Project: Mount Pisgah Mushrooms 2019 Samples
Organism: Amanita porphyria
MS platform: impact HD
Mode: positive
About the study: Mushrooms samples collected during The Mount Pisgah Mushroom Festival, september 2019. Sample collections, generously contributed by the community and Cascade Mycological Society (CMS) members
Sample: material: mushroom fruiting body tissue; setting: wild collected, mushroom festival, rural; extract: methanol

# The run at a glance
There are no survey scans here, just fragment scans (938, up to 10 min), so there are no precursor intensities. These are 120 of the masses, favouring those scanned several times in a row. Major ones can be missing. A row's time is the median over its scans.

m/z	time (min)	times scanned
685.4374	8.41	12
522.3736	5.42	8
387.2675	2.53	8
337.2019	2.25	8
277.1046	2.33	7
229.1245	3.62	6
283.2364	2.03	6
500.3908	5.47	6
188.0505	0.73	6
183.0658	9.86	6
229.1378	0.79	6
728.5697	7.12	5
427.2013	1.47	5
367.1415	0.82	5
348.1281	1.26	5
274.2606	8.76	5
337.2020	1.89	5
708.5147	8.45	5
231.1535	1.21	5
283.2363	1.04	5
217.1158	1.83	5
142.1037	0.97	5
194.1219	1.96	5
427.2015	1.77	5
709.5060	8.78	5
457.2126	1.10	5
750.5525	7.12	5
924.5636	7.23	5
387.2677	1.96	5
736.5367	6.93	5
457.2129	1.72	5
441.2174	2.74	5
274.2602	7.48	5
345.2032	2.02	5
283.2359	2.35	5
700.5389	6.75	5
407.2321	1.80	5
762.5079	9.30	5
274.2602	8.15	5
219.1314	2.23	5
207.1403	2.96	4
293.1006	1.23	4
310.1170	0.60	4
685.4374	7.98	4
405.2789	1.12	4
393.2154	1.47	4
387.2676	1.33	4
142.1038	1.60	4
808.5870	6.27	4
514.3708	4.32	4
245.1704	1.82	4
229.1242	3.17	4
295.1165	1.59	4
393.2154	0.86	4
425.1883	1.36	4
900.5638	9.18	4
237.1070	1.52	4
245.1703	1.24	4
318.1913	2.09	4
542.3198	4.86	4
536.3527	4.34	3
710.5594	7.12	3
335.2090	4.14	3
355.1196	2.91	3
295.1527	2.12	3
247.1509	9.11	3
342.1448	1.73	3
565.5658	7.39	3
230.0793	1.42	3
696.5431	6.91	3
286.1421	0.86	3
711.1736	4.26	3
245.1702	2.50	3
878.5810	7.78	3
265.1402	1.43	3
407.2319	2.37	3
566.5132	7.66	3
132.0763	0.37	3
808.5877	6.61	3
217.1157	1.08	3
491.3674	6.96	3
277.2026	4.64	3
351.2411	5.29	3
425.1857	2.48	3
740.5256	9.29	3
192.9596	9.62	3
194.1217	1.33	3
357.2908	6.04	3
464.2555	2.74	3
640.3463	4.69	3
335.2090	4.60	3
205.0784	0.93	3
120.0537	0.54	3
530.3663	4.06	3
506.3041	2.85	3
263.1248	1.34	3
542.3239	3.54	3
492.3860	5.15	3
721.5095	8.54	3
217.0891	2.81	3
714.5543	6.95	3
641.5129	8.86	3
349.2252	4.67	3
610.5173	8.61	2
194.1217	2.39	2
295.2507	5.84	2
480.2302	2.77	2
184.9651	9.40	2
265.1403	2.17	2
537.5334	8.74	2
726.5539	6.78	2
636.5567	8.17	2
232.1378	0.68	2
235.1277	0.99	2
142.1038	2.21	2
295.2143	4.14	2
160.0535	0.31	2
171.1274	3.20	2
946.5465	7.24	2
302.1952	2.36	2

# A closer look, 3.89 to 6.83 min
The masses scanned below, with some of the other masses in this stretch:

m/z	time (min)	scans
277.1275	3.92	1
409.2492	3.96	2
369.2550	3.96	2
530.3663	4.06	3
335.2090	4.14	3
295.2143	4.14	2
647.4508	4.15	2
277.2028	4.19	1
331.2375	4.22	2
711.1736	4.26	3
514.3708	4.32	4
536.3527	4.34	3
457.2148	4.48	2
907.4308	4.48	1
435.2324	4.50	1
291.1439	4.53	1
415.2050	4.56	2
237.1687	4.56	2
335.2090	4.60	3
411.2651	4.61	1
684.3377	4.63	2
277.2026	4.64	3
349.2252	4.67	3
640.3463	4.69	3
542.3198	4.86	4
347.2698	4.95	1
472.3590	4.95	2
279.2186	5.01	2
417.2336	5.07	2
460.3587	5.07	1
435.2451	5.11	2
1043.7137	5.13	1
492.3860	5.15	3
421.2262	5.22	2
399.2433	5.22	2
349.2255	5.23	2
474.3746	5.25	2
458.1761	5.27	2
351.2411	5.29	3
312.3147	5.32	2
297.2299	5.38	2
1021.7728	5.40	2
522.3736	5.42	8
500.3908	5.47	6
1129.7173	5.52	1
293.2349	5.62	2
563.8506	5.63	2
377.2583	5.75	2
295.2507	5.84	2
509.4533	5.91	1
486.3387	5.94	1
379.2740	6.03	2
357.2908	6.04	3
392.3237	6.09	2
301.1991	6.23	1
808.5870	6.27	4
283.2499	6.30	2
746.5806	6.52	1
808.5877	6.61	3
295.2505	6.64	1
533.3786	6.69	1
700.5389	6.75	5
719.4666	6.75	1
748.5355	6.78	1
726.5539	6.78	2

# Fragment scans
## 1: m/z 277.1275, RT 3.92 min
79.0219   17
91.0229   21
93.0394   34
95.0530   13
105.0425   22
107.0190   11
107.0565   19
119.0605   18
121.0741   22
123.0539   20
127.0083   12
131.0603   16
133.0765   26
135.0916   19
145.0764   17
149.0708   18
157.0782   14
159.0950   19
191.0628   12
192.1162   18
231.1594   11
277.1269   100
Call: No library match. No confident formula. Low-mass fragments fit 135.0916 C8H11N2+, 133.0765 C8H9N2+, 131.0603 C8H7N2+, 119.0605 C7H7N2+.

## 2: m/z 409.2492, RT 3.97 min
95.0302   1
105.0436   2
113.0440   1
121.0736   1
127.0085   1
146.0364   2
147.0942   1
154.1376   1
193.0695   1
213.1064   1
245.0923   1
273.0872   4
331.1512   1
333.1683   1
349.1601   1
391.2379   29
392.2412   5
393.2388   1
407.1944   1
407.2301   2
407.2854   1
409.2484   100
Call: Ion formula probably C25H33N2O3+.
Peaks:
- 391.2379 C25H31N2O2+ (loss of H2O)
- 409.2484 C25H33N2O3+ (precursor)

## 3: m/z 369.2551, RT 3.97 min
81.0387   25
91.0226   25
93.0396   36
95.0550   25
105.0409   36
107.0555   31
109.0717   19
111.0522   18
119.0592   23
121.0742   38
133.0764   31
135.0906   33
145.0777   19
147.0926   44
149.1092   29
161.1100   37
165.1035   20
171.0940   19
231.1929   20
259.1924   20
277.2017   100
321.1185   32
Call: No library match. No confident formula. Low-mass fragments fit 133.0764 C8H9N2+.

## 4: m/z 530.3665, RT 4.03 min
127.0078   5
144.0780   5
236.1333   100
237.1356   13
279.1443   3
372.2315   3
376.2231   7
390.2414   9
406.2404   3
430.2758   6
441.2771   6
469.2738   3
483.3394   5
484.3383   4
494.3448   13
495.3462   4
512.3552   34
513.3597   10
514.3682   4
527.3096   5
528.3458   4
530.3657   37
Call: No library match. No confident formula. Neutral losses: H2O to 512.3552, 2 H2O to 494.3448.

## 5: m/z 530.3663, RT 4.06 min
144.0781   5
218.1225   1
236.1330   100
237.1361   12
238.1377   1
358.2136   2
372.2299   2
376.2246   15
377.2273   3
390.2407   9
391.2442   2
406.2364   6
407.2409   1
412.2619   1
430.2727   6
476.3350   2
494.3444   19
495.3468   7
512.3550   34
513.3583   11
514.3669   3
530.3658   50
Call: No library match. No confident formula. Neutral losses: H2O to 512.3550, 2 H2O to 494.3444.

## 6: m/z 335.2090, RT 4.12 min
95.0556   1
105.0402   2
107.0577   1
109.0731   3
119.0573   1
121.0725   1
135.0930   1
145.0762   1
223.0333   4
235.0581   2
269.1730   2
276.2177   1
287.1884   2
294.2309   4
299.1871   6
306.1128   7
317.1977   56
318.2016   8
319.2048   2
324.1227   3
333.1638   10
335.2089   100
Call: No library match. Candidate ion formulas, none certain: C17H27N4O3+ 0.15. Neutral losses: H2O to 317.1977.

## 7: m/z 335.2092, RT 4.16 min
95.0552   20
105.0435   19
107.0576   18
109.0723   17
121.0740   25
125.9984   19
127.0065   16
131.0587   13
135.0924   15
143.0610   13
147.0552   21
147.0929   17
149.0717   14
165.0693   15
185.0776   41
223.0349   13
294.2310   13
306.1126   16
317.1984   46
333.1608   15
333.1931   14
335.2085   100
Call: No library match. No confident formula. Neutral losses: H2O to 317.1984.

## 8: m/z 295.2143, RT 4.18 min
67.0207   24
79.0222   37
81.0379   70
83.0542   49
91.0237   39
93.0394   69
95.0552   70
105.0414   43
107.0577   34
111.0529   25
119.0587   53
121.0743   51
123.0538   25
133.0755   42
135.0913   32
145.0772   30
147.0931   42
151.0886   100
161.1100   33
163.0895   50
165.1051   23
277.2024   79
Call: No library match. No confident formula. Neutral losses: H2O to 277.2024. Low-mass fragments fit 135.0913 C8H11N2+, 133.0755 C8H9N2+.

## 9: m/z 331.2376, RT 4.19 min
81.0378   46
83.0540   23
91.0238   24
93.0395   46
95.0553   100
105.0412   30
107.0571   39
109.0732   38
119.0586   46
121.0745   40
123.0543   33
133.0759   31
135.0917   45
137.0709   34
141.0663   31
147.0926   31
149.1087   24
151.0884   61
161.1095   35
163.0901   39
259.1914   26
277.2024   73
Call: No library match. No confident formula. Low-mass fragments fit 137.0709 C7H9N2O+, 135.0917 C8H11N2+, 133.0759 C8H9N2+.

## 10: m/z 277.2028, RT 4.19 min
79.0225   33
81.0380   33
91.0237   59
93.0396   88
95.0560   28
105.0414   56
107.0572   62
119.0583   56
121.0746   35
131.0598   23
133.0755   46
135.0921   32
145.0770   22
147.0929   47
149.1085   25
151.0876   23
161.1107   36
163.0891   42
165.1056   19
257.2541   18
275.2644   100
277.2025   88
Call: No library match. No confident formula. Low-mass fragments fit 135.0921 C8H11N2+, 133.0755 C8H9N2+, 131.0598 C8H7N2+.

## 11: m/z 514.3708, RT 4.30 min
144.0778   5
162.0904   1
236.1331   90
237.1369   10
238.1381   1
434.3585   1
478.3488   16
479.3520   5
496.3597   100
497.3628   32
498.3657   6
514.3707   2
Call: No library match. No confident formula. Neutral losses: H2O to 496.3597, 2 H2O to 478.3488.

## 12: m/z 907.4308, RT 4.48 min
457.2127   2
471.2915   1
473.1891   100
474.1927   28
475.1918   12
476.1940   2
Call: Ion formula probably C44H68NaO18+.

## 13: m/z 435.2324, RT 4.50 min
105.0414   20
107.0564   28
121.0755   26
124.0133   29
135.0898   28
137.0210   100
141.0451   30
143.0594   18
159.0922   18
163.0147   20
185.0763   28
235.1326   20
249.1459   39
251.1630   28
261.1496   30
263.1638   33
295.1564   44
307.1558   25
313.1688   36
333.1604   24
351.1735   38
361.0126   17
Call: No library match. No confident formula. Low-mass fragments fit 141.0451 C9H5N2+, 121.0755 C7H9N2+.

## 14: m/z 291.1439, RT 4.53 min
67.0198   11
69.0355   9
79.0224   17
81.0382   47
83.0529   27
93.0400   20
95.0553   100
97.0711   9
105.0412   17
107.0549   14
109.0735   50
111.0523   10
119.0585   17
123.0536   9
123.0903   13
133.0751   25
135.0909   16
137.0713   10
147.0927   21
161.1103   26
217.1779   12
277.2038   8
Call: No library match. No confident formula. Low-mass fragments fit 137.0713 C7H9N2O+, 135.0909 C8H11N2+.

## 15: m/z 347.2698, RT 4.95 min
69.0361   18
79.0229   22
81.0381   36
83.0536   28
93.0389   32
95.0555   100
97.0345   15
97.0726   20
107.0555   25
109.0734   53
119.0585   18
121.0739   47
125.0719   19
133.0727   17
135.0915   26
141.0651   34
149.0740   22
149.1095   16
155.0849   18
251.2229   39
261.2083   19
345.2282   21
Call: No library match. No confident formula. Low-mass fragments fit 155.0849 C12H11+, 141.0651 C6H9N2O2+, 135.0915 C8H11N2+.

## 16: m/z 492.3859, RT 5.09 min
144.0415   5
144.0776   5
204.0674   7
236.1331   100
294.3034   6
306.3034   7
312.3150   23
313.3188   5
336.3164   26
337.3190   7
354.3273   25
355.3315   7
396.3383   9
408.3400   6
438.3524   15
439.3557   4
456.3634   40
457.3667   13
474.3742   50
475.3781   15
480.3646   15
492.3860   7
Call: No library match. No confident formula. Neutral losses: H2O to 474.3742, 2 H2O to 456.3634, 3 H2O to 438.3524.

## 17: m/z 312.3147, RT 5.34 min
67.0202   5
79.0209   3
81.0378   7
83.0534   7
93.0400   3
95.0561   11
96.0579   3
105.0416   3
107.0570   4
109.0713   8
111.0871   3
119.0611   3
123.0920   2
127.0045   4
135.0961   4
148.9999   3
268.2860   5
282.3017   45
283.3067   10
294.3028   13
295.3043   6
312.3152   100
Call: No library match. No confident formula. Neutral losses: H2O to 294.3028.

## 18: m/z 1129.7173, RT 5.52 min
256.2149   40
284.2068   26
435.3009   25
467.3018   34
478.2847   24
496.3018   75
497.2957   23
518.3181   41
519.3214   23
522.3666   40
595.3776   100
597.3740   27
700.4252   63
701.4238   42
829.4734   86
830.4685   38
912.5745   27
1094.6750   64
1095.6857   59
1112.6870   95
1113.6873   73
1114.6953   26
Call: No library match. No confident formula. Neutral losses: NH3 to 1112.6870, H2O + NH3 to 1094.6750.

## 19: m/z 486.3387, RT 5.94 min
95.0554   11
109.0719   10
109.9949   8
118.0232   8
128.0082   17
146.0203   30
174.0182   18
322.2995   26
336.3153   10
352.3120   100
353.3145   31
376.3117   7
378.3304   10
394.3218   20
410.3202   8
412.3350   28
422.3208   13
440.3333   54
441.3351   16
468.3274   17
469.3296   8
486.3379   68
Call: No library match. No confident formula. Neutral losses: H2O to 468.3274, CH2O2 to 440.3333, CH2O2 + H2O to 422.3208.

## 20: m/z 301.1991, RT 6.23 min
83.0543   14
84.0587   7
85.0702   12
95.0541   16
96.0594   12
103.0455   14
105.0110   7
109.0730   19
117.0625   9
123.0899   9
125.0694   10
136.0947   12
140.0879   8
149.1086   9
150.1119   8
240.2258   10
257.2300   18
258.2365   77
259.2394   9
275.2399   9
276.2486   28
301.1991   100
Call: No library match. No confident formula. Low-mass fragments fit 150.1119 C6H16NO3+.

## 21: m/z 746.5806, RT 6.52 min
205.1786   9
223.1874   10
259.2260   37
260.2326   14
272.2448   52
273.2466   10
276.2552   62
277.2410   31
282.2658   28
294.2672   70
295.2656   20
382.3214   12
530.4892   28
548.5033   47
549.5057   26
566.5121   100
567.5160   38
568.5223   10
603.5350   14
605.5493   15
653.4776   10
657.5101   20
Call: A weak lead: HexCer 35:1;O4, C41H79NO10, [M+H]+.
Peaks:
- 259.2260 C15H31O3+
- 277.2410 C18H31NO+•
- 382.3214 C27H42O+•
- 548.5033 C35H66NO3+ (loss of C6H14O7)
- 549.5057 C39H65O+
- 566.5121 C35H68NO4+ (loss of C6H12O6)
- 603.5350 C39H71O4+
- 605.5493 C39H73O4+ (loss of C2H7NO6)
- 657.5101 C41H69O6+

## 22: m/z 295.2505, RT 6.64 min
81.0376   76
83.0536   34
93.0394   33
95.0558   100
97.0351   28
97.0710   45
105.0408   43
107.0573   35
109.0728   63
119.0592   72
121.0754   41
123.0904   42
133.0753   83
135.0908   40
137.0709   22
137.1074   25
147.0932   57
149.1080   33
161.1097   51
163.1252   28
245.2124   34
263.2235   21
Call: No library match. No confident formula. Neutral losses: CH4O to 263.2235. Low-mass fragments fit 137.1074 C8H13N2+, 121.0754 C7H9N2+.

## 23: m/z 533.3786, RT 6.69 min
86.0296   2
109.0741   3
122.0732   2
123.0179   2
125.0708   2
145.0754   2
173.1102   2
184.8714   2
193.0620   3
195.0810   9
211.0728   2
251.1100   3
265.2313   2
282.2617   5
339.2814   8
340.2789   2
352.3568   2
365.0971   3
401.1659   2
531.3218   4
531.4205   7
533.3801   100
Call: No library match. No confident formula. Low-mass fragments fit 145.0754 C9H9N2+.

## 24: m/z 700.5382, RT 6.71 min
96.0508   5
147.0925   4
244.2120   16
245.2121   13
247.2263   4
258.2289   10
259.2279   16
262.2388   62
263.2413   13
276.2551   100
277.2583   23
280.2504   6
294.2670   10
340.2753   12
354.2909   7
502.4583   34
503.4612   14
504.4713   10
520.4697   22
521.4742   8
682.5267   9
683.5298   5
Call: Ion formula probably C39H74NO9+.
Peaks:
- 245.2121 C14H29O3+
- 247.2263 C14H31O3+
- 259.2279 C15H31O3+
- 262.2388 C14H32NO3+
- 340.2753 C24H36O+•
- 520.4697 C33H62NO3+ (loss of C6H12O6)
- 682.5267 C39H72NO8+ (loss of H2O)

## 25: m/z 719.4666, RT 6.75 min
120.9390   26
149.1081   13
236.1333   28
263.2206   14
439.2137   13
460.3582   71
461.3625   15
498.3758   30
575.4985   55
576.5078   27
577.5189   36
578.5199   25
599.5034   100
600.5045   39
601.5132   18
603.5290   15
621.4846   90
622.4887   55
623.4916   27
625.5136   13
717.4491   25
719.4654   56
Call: Ion formula probably C39H69NaO8P+. A better scan would help confirm this.

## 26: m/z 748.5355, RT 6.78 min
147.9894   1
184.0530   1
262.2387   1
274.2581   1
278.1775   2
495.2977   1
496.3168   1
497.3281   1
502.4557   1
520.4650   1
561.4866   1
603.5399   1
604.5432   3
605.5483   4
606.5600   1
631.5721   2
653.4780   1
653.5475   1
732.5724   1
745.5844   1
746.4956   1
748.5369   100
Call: Ion formula probably C41H75NNaO9+. This ion alone may not settle the call.

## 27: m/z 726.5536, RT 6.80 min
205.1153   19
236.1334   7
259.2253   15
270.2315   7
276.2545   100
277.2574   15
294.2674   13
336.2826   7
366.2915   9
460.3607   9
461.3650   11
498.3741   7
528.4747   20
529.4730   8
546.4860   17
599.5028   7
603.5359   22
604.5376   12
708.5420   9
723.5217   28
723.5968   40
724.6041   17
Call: Likely the lipid HexCer 35:3;O3 (C41H75NO9, [M+H]+). A better scan would help confirm this.
Peaks:
- 259.2253 C15H31O3+
- 276.2545 C15H34NO3+
- 460.3607 C25H50NO6+
- 461.3650 C29H49O4+
- 599.5028 C39H67O4+
- 603.5359 C39H71O4+ (loss of C2H5NO5)
- 708.5420 C41H74NO8+ (loss of H2O)

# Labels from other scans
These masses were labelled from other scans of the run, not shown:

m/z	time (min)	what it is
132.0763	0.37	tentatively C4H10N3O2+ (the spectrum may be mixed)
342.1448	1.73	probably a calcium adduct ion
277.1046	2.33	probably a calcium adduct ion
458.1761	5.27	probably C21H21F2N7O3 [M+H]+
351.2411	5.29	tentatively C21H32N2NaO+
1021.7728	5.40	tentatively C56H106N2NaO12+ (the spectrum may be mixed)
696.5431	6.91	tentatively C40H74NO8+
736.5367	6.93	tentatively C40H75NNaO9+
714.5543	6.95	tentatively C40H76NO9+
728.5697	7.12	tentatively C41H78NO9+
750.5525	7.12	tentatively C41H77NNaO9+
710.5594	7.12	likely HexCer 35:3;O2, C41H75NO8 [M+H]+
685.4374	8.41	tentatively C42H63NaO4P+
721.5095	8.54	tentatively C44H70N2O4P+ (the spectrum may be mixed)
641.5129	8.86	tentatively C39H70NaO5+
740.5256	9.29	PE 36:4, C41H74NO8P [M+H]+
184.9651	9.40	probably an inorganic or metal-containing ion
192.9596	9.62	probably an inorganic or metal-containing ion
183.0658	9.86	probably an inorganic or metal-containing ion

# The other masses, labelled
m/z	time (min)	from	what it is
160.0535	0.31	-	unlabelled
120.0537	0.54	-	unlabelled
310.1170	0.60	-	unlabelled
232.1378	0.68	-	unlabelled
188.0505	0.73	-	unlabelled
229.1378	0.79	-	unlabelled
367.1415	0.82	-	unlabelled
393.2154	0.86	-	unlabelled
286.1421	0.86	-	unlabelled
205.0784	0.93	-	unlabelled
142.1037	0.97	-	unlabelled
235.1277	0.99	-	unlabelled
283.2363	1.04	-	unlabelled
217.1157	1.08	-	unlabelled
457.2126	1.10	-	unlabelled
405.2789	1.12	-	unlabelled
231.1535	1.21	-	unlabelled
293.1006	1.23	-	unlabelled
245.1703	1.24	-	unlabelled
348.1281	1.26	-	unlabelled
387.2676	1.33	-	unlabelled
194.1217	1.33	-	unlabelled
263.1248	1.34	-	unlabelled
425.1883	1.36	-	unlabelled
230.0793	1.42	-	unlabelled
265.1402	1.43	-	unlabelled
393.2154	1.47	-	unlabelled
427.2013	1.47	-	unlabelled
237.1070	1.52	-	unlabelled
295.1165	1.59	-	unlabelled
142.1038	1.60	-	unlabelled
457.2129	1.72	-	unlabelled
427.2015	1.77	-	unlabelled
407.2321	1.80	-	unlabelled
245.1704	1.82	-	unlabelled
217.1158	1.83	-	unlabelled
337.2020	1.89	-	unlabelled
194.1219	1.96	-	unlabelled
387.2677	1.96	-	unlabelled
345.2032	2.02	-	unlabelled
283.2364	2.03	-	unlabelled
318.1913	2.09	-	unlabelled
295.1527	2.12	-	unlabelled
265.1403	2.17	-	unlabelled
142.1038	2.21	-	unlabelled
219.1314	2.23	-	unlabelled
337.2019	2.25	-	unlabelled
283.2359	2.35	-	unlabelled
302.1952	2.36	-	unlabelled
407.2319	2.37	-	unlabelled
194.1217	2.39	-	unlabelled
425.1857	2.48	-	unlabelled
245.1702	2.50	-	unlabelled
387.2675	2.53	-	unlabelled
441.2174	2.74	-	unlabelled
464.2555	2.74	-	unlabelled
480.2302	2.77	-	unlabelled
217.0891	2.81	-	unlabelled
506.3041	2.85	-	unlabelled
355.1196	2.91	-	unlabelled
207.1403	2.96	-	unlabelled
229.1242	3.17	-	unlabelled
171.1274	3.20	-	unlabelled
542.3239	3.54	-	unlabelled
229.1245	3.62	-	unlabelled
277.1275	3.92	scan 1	unlabelled
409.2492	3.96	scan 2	tentatively C25H33N2O3+
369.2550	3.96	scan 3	unlabelled
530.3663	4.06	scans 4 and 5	unlabelled
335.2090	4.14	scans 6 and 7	unlabelled
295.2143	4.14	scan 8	unlabelled
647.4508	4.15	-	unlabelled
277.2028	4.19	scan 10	unlabelled
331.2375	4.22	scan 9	unlabelled
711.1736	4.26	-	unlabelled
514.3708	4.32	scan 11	unlabelled
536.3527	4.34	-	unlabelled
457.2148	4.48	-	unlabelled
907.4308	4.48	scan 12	tentatively C44H68NaO18+
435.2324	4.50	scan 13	unlabelled
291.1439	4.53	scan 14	unlabelled
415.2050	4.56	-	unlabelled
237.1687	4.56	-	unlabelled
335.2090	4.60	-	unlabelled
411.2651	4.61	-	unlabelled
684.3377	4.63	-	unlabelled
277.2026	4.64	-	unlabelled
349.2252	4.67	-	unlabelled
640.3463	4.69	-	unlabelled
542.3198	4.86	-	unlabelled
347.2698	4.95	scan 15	unlabelled
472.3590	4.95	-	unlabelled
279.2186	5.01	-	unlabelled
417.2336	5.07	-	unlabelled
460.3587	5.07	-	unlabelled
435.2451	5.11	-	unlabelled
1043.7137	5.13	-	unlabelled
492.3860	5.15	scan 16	unlabelled
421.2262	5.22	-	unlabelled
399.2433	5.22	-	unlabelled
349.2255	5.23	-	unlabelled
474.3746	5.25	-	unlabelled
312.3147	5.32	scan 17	unlabelled
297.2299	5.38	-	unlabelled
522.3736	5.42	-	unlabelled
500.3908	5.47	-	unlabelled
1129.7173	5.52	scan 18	unlabelled
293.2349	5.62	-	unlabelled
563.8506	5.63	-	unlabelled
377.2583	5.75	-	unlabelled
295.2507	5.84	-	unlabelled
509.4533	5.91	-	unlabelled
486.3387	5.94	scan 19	unlabelled
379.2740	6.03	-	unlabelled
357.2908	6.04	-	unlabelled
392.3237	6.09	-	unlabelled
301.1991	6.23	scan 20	unlabelled
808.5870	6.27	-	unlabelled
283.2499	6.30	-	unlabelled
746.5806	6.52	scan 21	tentatively HexCer 35:1;O4, C41H79NO10 [M+H]+
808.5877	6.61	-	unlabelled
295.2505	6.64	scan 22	unlabelled
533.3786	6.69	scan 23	unlabelled
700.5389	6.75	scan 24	tentatively C39H74NO9+
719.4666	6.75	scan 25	tentatively C39H69NaO8P+
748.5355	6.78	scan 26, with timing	probably [M+Na]+ of the molecule that gives 726.5539 (likely HexCer 35:3;O3)
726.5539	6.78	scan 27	likely HexCer 35:3;O3, C41H75NO9 [M+H]+
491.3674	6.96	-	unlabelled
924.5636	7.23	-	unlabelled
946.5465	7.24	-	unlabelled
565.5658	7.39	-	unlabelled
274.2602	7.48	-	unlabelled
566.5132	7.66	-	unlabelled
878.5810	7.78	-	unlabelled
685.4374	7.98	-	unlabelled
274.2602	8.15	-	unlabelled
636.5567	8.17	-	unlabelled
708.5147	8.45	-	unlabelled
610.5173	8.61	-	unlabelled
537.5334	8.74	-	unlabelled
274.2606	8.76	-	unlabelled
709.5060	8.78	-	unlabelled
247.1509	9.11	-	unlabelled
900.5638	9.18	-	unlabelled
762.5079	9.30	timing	probably [M+Na]+ of the molecule that gives 740.5256 (PE 36:4)

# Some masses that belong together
- At 6.78 min, 2 masses probably come from one molecule, likely HexCer 35:3;O3 (C41H75NO9): 726.5539 [M+H]+ and 748.5355 [M+Na]+.
- At 9.29 min, 2 masses probably come from one molecule, PE 36:4 (C41H74NO8P): 740.5256 [M+H]+ and 762.5079 [M+Na]+.